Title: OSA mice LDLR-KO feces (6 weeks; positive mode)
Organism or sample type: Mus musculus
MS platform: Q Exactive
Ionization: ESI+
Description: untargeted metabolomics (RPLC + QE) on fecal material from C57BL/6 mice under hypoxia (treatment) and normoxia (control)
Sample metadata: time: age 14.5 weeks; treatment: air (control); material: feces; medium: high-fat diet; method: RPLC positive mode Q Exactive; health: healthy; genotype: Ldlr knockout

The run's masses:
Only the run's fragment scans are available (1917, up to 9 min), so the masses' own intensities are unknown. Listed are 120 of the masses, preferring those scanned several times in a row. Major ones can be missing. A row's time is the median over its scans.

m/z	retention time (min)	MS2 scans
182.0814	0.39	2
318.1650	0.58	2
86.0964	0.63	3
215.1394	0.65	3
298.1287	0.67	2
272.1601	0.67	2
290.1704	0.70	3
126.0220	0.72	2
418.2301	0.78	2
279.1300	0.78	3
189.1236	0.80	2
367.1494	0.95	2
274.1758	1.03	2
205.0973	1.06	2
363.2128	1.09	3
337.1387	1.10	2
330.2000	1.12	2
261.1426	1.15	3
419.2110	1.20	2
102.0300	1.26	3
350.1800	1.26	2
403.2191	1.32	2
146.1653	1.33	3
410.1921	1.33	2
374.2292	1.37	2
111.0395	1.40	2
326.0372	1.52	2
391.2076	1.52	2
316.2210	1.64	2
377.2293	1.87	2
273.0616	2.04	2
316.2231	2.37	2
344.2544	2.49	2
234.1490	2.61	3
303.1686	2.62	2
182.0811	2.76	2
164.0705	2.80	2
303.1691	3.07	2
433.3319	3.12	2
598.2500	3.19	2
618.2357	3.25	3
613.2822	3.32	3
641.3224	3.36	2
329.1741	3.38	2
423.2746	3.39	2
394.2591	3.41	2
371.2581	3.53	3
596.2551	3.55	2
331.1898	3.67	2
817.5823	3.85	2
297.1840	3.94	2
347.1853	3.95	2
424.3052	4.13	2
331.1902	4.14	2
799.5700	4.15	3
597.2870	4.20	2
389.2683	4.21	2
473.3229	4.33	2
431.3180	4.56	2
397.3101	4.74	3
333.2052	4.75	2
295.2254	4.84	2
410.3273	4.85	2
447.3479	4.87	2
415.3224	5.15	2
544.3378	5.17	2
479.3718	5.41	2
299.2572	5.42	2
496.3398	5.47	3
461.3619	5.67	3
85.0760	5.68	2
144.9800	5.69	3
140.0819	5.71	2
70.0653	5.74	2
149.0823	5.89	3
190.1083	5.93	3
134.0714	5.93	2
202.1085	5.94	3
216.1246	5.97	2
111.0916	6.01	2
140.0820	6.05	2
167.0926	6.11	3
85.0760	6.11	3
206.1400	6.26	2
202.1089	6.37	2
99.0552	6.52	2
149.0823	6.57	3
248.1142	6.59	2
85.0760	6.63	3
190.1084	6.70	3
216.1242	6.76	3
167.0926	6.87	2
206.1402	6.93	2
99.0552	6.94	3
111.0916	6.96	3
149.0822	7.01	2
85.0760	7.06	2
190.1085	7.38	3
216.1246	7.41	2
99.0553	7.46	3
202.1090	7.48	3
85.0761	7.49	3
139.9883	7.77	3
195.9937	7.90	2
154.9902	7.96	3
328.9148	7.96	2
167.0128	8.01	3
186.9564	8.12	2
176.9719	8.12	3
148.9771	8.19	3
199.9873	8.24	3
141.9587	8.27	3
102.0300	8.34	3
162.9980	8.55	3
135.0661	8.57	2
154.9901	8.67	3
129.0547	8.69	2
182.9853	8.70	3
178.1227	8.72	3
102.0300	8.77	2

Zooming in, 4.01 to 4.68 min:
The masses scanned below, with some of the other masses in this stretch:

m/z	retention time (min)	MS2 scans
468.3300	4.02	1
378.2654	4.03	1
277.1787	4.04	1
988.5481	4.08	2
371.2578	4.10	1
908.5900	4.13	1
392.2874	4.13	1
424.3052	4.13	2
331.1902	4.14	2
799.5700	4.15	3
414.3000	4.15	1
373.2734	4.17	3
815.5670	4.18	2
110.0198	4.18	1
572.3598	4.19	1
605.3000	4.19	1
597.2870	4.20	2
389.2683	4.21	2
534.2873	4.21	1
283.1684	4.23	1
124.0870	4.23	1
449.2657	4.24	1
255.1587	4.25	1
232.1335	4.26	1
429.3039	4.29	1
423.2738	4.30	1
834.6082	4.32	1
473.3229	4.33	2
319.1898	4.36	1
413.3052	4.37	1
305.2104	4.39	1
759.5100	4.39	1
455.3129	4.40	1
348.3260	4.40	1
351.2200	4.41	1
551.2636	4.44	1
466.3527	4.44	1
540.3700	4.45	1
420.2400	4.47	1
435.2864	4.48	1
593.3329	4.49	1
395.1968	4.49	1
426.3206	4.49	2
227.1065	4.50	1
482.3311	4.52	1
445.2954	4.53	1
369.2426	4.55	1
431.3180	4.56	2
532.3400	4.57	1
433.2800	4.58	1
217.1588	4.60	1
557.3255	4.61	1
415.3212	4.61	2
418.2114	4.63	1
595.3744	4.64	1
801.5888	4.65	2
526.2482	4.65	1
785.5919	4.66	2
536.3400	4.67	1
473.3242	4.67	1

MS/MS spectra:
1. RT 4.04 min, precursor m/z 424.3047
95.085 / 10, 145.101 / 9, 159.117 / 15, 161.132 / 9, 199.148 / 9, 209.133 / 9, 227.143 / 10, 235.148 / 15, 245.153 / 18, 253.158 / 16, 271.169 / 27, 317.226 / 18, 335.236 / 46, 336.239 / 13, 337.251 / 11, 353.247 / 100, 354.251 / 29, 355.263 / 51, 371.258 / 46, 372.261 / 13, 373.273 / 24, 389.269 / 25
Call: [M+NH4]+ of C24H38O5; a weak lead is 3-alpha-7-beta-12-keto, CC(CCC(=O)O)C1CCC2C3C(O)CC4CC(O)CCC4(C)C3CC(=O)C12C or something close to it. Confidence 0.63. Likely class: Steroids and steroid derivatives.
Annotated peaks: 95.085 = C7H11+ | 145.101 = C11H13+ | 159.117 = C12H15+ | 161.132 = C12H17+ | 199.148 = C15H19+ | 209.133 = C16H17+ | 227.143 = C16H19O+ | 335.236 = C24H31O+ | 353.247 = C24H33O2+ | 371.258 = C24H35O3+ (2 H2O + NH3 lost) | 389.269 = C24H37O4+ (H2O + NH3 lost)
Ranked candidates for C24H38O5 [M+NH4]+: 3-alpha-7-beta-12-keto, CC(CCC(=O)O)C1CCC2C3C(O)CC4CC(O)CCC4(C)C3CC(=O)C12C (0.15) | CC(CCC(=O)O)C1CCC2C3C(O)C(=O)C4CC(O)CCC4(C)C3CCC12C (0.08) | CC(CCC(=O)O)C1CCC2C3CCC4CC(O)CCC4(C)C3CC(=O)OC12C (0.06) | CC(CCC(=O)O)C1CCC2C3C(O)CC4CC(O)CCC4(C)C3C(=O)CC12C (0.04) | 3alpha,12beta-Dihydroxy-11-oxo-5beta-cholan-24-oic Acid, CC(CCC(=O)O)C1CCC2C3CCC4CC(O)CCC4(C)C3C(=O)C(O)C12C (0.04) | other (0.63)

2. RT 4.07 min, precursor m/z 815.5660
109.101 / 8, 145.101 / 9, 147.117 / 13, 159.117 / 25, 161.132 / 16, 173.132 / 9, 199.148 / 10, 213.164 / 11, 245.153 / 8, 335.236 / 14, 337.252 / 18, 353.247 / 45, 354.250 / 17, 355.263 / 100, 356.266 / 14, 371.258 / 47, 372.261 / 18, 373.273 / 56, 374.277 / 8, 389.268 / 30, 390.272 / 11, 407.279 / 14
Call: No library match. No confident formula. Low-mass fragments fit 173.132 C13H17+, 161.132 C12H17+, 159.117 C12H15+, 147.117 C11H15+, 145.101 C11H13+, 109.101 C8H13+.

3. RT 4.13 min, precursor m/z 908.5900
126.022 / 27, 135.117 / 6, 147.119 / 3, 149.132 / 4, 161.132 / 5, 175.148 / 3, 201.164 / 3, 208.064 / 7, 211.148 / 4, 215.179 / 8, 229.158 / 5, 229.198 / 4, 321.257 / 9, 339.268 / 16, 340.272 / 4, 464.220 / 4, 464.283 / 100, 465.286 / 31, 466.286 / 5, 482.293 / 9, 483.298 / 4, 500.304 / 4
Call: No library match. No confident formula. Low-mass fragments fit 161.132 C12H17+, 135.117 C10H15+.

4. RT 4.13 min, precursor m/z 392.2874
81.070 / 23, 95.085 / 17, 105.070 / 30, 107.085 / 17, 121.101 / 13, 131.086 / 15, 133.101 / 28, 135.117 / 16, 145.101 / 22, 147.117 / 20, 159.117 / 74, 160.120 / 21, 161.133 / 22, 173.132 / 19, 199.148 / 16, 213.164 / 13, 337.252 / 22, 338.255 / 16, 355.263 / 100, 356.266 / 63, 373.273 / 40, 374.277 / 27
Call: Likely formula C24H38O4 ([M+H]+, ion C24H39O4+). Confidence 0.76. Likely class: Steroids and steroid derivatives. The selected precursor is its M+1 isotope peak.

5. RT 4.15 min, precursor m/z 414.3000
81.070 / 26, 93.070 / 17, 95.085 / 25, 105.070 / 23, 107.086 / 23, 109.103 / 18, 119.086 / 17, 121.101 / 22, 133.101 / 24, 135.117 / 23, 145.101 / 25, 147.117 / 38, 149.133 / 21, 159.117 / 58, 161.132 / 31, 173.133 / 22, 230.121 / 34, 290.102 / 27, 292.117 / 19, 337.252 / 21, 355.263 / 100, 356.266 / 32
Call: [M+H-2H2O]+ of C26H43NO5; a weak lead is Glycoursodeoxycholic acid, CC(CCC(=O)NCC(=O)O)C1CCC2C3C(O)CC4CC(O)CCC4(C)C3CCC12C or something close to it. Confidence 0.69. Likely class: Steroids and steroid derivatives.
Annotated peaks: 81.070 = C6H9+ | 93.070 = C7H9+ | 95.085 = C7H11+ | 105.070 = C8H9+ | 107.086 = C8H11+ | 119.086 = C9H11+ | 121.101 = C9H13+ | 133.101 = C10H13+ | 135.117 = C10H15+ | 145.101 = C11H13+ | 147.117 = C11H15+ | 149.133 = C11H17+ | 159.117 = C12H15+ | 161.132 = C12H17+ | 173.133 = C13H17+ | 337.252 = C24H33O+ (C2H7NO2 lost) | 355.263 = C24H35O2+ (C2H5NO lost)
Ranked candidates: Glycoursodeoxycholic acid, CC(CCC(=O)NCC(=O)O)C1CCC2C3C(O)CC4CC(O)CCC4(C)C3CCC12C as [M+H-2H2O]+ (0.20) | Glycohyodeoxycholic acid, CC(CCC(=O)NCC(=O)O)C1CCC2C3CC(O)C4CC(O)CCC4(C)C3CCC12C as [M+H-2H2O]+ (0.08) | CC(CCC(=O)O)C1CCC2C3C(O)CC4CC(OC(=O)CN)CCC4(C)C3CCC12C as [M+H-2H2O]+ (0.07) | CC(CCC(=O)NCC(=O)O)C1CCC2C3CC=C4CC(O)CCC4(C)C3CCC12C as [M+H-H2O]+ (0.04) | other (0.61)

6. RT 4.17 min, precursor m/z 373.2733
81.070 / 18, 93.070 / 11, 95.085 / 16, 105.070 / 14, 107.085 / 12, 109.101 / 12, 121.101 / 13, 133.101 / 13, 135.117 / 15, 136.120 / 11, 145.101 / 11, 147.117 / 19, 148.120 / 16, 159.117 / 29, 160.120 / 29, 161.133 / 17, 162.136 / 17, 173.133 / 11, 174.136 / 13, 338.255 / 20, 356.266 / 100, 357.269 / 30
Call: Ion formula probably C24H37O3+. Some main peaks are unassigned, so the spectrum may be mixed.

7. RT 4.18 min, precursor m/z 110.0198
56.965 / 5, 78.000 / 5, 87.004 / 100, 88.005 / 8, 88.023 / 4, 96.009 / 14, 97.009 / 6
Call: Likely inorganic or metal-containing ion. This scan alone may not settle the call. Confidence 0.89.

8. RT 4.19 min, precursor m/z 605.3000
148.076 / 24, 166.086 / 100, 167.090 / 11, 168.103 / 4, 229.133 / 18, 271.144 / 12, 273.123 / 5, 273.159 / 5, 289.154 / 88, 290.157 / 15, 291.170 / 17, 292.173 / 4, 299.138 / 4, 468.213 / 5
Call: Likely formula C33H40N4O7 ([M+H]+, ion C33H41N4O7+). Confidence 0.73. Likely class: Tetrapyrroles and derivatives.
Annotated peaks: 148.076 = C9H10NO+ | 166.086 = C9H12NO2+ | 229.133 = C14H17N2O+ | 271.144 = C16H19N2O2+ | 273.123 = C15H17N2O3+ | 273.159 = C16H21N2O2+ | 289.154 = C16H21N2O3+ | 291.170 = C16H23N2O3+ | 299.138 = C17H19N2O3+ | 468.213 = C25H30N3O6+

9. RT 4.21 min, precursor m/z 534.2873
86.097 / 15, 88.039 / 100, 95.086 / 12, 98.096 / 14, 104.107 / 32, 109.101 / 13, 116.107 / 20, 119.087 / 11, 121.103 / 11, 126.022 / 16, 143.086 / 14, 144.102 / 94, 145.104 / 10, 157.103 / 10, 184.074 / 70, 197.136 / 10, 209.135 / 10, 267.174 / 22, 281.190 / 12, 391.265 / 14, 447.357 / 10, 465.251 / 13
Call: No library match. No confident formula. Low-mass fragments fit 143.086 C11H11+, 109.101 C8H13+, 104.107 C5H14NO+, 98.096 C6H12N+, 95.086 C7H11+, 88.039 C3H6NO2+, 86.097 C5H12N+.

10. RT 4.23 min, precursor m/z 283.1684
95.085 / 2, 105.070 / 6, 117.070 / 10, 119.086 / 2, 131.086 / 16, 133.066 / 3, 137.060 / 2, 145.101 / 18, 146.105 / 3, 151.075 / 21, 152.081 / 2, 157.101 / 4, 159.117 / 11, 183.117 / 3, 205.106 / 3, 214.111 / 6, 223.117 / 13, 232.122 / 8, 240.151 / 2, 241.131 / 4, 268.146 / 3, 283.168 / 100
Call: Ion formula probably C19H23O2+. Confidence 0.72.
Annotated peaks: 95.085 = C7H11+ | 105.070 = C8H9+ | 117.070 = C9H9+ | 119.086 = C9H11+ | 131.086 = C10H11+ | 137.060 = C8H9O2+ | 145.101 = C11H13+ | 151.075 = C9H11O2+ | 157.101 = C12H13+ | 159.117 = C12H15+ | 183.117 = C14H15+ | 240.151 = C17H20O+• | 268.146 = C18H20O2+• | 283.168 = C19H23O2+ (precursor)

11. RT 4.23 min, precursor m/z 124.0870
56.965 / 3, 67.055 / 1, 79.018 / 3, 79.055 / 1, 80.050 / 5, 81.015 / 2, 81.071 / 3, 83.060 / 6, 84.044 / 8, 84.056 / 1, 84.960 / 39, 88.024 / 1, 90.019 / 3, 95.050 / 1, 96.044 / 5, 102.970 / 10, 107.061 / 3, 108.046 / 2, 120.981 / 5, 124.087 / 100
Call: Ion formula probably C6H10N3+. The call may need more than this one scan.

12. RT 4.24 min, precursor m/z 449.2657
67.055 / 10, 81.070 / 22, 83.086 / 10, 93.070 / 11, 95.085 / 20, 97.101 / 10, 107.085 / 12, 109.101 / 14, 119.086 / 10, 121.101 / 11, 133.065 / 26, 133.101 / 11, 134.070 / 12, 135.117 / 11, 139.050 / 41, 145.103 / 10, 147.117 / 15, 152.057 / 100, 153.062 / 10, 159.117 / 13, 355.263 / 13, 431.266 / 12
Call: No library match. No confident formula. Low-mass fragments fit 159.117 C12H15+, 147.117 C11H15+, 135.117 C10H15+, 133.101 C10H13+, 121.101 C9H13+, 119.086 C9H11+, 109.101 C8H13+, 107.085 C8H11+, 97.101 C7H13+, 95.085 C7H11+, 93.070 C7H9+, 83.086 C6H11+, 81.070 C6H9+, 67.055 C5H7+.

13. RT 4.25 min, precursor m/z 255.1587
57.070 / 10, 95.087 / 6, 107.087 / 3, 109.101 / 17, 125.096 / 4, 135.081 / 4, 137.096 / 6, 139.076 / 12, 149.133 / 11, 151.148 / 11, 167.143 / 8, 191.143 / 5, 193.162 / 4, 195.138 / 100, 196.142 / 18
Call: Likely formula C14H22O4 ([M+H]+, ion C14H23O4+). Confidence 0.90.
Annotated peaks: 57.070 = C4H9+ | 95.087 = C7H11+ | 109.101 = C8H13+ | 125.096 = C8H13O+ | 137.096 = C9H13O+ | 139.076 = C8H11O2+ | 149.133 = C11H17+ | 151.148 = C11H19+ | 167.143 = C11H19O+ (C3H4O3 lost) | 191.143 = C13H19O+ (CH2O2 + H2O lost) | 195.138 = C12H19O2+ (C2H4O2 lost)

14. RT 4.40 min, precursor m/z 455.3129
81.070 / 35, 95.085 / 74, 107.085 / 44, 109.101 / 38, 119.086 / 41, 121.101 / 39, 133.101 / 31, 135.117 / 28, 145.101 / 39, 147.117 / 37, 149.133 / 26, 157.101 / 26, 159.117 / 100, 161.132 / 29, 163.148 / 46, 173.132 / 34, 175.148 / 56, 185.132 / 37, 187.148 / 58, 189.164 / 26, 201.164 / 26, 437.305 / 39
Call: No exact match. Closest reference: Asiatic Acid, CC1CCC2(C(=O)O)CCC3(C)C(=CCC4C5(C)CC(O)C(O)C(C)(CO)C5CCC43C)C2C1C ([M+H-H2O]+ 471.3469), shifted by -16.0313 (-CH4). 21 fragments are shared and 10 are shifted. Ion formula C29H43O4+. The formula is firmer than the structure.
Annotated peaks: 81.070 = C6H9+ | 95.085 = C7H11+ | 107.085 = C8H11+ | 109.101 = C8H13+ | 119.086 = C9H11+ | 121.101 = C9H13+ | 133.101 = C10H13+ | 135.117 = C10H15+ | 145.101 = C11H13+ | 147.117 = C11H15+ | 149.133 = C11H17+ | 157.101 = C12H13+ | 159.117 = C12H15+ | 161.132 = C12H17+ | 163.148 = C12H19+ | 173.132 = C13H17+ | 175.148 = C13H19+ | 185.132 = C14H17+ | 187.148 = C14H19+ | 189.164 = C14H21+ | 201.164 = C15H21+ | 437.305 = C29H41O3+ (H2O lost)

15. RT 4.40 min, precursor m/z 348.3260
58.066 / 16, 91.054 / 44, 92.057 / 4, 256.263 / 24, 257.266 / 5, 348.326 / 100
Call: The ion is C23H42NO+. Confidence 1.00. Likely class: Benzene and substituted derivatives.
Annotated peaks: 58.066 = C3H8N+ | 91.054 = C7H7+ | 256.263 = C16H34NO+ (C7H8 lost) | 348.326 = C23H42NO+ (precursor)

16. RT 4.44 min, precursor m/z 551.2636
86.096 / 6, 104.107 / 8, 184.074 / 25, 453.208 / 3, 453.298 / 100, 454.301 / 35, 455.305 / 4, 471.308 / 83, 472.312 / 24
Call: Likely formula C27H44O8S ([M+Na]+, ion C27H44NaO8S+). Confidence 0.93. Likely class: Steroids and steroid derivatives.
Annotated peaks: 453.298 = C27H42NaO4+ (H2O4S lost) | 471.308 = C27H44NaO5+ (SO3 lost)

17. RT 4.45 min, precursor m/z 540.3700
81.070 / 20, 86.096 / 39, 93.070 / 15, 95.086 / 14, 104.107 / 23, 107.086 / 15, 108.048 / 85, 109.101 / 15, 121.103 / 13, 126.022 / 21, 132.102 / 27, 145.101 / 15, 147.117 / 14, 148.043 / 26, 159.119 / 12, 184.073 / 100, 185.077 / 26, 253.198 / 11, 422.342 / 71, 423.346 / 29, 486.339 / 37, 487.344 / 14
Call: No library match. Ranked ion formulas (unconfirmed): C30H54NO5S+, score 0.18. Neutral losses: 3 H2O to 486.339. Low-mass fragments fit 147.117 C11H15+, 145.101 C11H13+, 109.101 C8H13+, 107.086 C8H11+, 104.107 C5H14NO+, 95.086 C7H11+, 93.070 C7H9+, 86.096 C5H12N+, 81.070 C6H9+.

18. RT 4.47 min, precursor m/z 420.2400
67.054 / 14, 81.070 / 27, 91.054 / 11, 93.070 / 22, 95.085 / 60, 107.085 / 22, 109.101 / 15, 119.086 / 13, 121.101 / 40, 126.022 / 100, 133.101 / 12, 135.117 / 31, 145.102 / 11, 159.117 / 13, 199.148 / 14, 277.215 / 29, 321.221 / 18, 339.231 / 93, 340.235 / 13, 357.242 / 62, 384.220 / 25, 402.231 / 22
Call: Ion formula probably C20H38NO6S+. This scan alone may not settle the call. Confidence 0.70.
Annotated peaks: 67.054 = C5H7+ | 81.070 = C6H9+ | 91.054 = C7H7+ | 93.070 = C7H9+ | 95.085 = C7H11+ | 107.085 = C8H11+ | 109.101 = C8H13+ | 119.086 = C9H11+ | 121.101 = C9H13+ | 126.022 = C2H8NO3S+ | 133.101 = C10H13+ | 135.117 = C10H15+ | 145.102 = C11H13+ | 159.117 = C12H15+ | 199.148 = C15H19+ | 277.215 = C18H29O2+ | 384.220 = C20H34NO4S+ (2 H2O lost) | 402.231 = C20H36NO5S+ (H2O lost)

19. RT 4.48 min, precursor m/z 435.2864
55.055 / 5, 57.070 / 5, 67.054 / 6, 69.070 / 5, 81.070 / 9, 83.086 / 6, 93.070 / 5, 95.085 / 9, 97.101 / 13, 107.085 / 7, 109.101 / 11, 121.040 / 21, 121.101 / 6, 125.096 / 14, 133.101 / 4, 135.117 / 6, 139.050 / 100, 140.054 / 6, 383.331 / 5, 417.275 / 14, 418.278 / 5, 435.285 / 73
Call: Likely formula C24H38N2O5 ([M+H]+, ion C24H39N2O5+). Confidence 0.90.
Annotated peaks: 55.055 = C4H7+ | 57.070 = C4H9+ | 67.054 = C5H7+ | 69.070 = C5H9+ | 81.070 = C6H9+ | 83.086 = C6H11+ | 93.070 = C7H9+ | 95.085 = C7H11+ | 97.101 = C7H13+ | 107.085 = C8H11+ | 109.101 = C8H13+ | 121.040 = C6H5N2O+ | 121.101 = C9H13+ | 125.096 = C8H13O+ | 135.117 = C10H15+ | 139.050 = C6H7N2O2+ | 417.275 = C24H37N2O4+ (H2O lost) | 435.285 = C24H39N2O5+ (precursor)

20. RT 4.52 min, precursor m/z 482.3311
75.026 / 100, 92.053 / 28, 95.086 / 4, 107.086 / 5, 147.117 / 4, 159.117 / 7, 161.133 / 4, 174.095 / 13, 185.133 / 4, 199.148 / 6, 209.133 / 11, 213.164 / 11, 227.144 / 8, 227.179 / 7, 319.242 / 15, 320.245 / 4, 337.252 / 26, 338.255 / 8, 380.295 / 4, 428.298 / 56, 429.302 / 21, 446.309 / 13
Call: Likely formula C27H47NO4S ([M+H]+, ion C27H48NO4S+). Confidence 0.96. Likely class: Steroids and steroid derivatives.
Annotated peaks: 75.026 = C3H7S+ | 92.053 = C3H10NS+ | 107.086 = C8H11+ | 147.117 = C11H15+ | 159.117 = C12H15+ | 174.095 = C8H16NOS+ | 199.148 = C15H19+ | 209.133 = C16H17+ | 213.164 = C16H21+ | 227.144 = C16H19O+ | 227.179 = C17H23+ | 319.242 = C24H31+ | 337.252 = C24H33O+ | 380.295 = C26H38NO+ | 428.298 = C27H42NOS+ (3 H2O lost) | 446.309 = C27H44NO2S+ (2 H2O lost)
Ranked candidates for C27H47NO4S [M+H]+: CSCCNC(=O)CCC(C)C1CCC2C3C(O)CC4CC(O)CCC4(C)C3CC(O)C12C (0.45) | CSCCNC(=O)CCC(C)C1CCC2C3C(O)C(O)C4CC(O)CCC4(C)C3CCC12C (0.14) | CSCCNC(=O)CCC(C)C1C(O)CC2C3C(O)CC4CC(O)CCC4(C)C3CCC21C (in silico) (0.03) | other (0.38)

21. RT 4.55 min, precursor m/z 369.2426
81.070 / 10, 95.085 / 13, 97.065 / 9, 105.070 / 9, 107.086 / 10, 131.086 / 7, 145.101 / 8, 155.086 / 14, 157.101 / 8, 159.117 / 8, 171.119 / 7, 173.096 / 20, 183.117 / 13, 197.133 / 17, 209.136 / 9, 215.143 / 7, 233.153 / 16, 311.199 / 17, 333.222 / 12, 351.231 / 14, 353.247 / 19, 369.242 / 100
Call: The ion is C24H33O3+. Confidence 0.99. Likely class: Steroids and steroid derivatives.
Annotated peaks: 81.070 = C6H9+ | 95.085 = C7H11+ | 97.065 = C6H9O+ | 105.070 = C8H9+ | 107.086 = C8H11+ | 131.086 = C10H11+ | 145.101 = C11H13+ | 155.086 = C12H11+ | 157.101 = C12H13+ | 159.117 = C12H15+ | 173.096 = C12H13O+ | 183.117 = C14H15+ | 197.133 = C15H17+ | 215.143 = C15H19O+ | 233.153 = C15H21O2+ | 311.199 = C21H27O2+ (C3H6O lost) | 333.222 = C24H29O+ (2 H2O lost) | 351.231 = C24H31O2+ (H2O lost) | 369.242 = C24H33O3+ (precursor)

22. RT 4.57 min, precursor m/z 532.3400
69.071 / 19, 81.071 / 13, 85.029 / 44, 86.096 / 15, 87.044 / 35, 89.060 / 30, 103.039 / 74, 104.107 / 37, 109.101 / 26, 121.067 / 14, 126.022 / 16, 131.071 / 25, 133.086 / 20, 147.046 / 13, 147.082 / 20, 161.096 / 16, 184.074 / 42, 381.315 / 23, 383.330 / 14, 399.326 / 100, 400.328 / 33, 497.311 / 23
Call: LPC 19:3, C27H50NO7P, [M+H]+; lysophosphatidylcholine by its class-specific fragments.
Annotated peaks: 69.071 = C5H9+ | 81.071 = C6H9+ | 85.029 = C4H5O2+ | 86.096 = C5H12N+ | 87.044 = C4H7O2+ | 103.039 = C4H7O3+ | 104.107 = C5H14NO+ | 109.101 = C8H13+ | 131.071 = C6H11O3+ | 161.096 = C11H13O+ | 184.074 = C5H15NO4P+

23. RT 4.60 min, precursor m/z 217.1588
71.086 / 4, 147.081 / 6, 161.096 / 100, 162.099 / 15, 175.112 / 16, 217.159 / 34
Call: The ion is C15H21O+. Confidence 1.00.
Annotated peaks: 147.081 = C10H11O+ (C5H10 lost) | 161.096 = C11H13O+ (C4H8 lost) | 175.112 = C12H15O+ (C3H6 lost) | 217.159 = C15H21O+ (precursor)

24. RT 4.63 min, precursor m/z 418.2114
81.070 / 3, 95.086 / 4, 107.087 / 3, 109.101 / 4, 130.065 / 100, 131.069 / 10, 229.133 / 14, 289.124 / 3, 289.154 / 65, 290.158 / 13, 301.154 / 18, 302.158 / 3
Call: Likely formula C25H27N3O3 ([M+H]+, ion C25H28N3O3+). Confidence 0.88.
Annotated peaks: 95.086 = C7H11+ | 130.065 = C9H8N+ | 229.133 = C14H17N2O+ | 289.154 = C16H21N2O3+ | 301.154 = C17H21N2O3+

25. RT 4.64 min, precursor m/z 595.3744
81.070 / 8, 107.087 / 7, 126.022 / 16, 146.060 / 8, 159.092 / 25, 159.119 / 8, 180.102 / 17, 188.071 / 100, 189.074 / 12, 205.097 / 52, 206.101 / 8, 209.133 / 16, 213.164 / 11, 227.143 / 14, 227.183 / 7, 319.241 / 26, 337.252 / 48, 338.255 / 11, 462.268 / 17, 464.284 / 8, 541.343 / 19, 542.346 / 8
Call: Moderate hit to Trp-CA, CC(CCC(=O)NC(Cc1c[nH]c2ccccc12)C(=O)O)C1CCC2C3C(O)CC4CC(O)CCC4(C)C3CC(O)C12C; C35H50N2O6 as [M+H]+. The formula is firmer than the structure.
Annotated peaks: 146.060 = C9H8NO+ | 159.092 = C10H11N2+ | 188.071 = C11H10NO2+ | 205.097 = C11H13N2O2+ | 209.133 = C16H17+ | 213.164 = C16H21+ | 227.143 = C16H19O+ | 319.241 = C24H31+ | 337.252 = C24H33O+ | 541.343 = C35H45N2O3+ (3 H2O lost)

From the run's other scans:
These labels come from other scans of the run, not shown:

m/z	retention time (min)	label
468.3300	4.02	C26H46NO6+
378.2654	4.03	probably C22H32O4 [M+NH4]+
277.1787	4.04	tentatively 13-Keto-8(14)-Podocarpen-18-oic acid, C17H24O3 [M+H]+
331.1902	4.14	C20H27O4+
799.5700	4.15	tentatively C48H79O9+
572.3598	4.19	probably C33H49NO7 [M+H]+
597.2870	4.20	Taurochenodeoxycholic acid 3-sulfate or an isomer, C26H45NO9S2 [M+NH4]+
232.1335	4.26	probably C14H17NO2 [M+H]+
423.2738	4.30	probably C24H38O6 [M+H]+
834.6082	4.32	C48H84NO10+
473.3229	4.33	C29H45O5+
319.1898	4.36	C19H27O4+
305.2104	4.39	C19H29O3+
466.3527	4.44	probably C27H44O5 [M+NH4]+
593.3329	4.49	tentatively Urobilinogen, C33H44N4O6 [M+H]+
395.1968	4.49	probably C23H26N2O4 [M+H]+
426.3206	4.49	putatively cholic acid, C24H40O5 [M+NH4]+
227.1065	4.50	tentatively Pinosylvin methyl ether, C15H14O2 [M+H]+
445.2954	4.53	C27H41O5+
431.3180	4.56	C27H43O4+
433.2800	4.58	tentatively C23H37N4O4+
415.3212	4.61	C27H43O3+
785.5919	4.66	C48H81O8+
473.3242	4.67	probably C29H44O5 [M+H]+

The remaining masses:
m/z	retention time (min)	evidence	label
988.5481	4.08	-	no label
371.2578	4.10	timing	probably [M+H-2H2O]+ of the molecule that gives 424.3052 (tentatively 3-alpha-7-beta-12-keto or an isomer)
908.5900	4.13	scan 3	no label
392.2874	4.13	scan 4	perhaps an isotope peak of C24H39O4+
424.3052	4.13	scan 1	tentatively 3-alpha-7-beta-12-keto or an isomer, C24H38O5 [M+NH4]+
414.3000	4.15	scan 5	tentatively Glycoursodeoxycholic acid or an isomer, C26H43NO5 [M+H-2H2O]+
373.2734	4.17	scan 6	tentatively C24H37O3+ (the spectrum may be mixed)
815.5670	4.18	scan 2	no label
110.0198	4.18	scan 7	probably an inorganic or metal-containing ion
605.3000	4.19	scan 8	probably C33H40N4O7 [M+H]+
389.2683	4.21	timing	probably [M+H-H2O]+ of the molecule that gives 424.3052 (tentatively 3-alpha-7-beta-12-keto or an isomer)
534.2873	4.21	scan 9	no label
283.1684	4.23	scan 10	tentatively C19H23O2+
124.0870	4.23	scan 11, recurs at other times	tentatively C6H10N3+ (perhaps background, or a peak's tail)
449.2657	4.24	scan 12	no label
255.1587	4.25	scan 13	probably C14H22O4 [M+H]+
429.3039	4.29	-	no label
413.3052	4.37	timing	probably [M+H-2H2O]+ of the molecule that gives 466.3527 (C27H44O5)
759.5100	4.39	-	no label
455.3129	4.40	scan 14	C29H43O4+
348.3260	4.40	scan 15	C23H42NO+
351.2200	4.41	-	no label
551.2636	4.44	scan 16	probably C27H44O8S [M+Na]+
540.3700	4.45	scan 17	no label
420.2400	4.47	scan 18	tentatively C20H38NO6S+
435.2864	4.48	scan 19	probably C24H38N2O5 [M+H]+
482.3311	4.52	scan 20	probably C27H47NO4S [M+H]+
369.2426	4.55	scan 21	C24H33O3+
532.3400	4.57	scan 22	LPC 19:3, C27H50NO7P [M+H]+
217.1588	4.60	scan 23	C15H21O+
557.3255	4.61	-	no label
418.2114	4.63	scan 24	probably C25H27N3O3 [M+H]+
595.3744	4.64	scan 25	tentatively Trp-CA or an isomer, C35H50N2O6 [M+H]+
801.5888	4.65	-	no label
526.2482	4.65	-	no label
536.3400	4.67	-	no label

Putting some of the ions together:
- At 4.13 min, 3 masses probably come from one molecule, tentatively 3-alpha-7-beta-12-keto or an isomer (C24H38O5): 424.3052 [M+NH4]+, 389.2683 [M+H-H2O]+ and 371.2578 [M+H-2H2O]+.
- At 4.44 min, 2 masses probably come from one molecule, C27H44O5: 466.3527 [M+NH4]+ and 413.3052 [M+H-2H2O]+.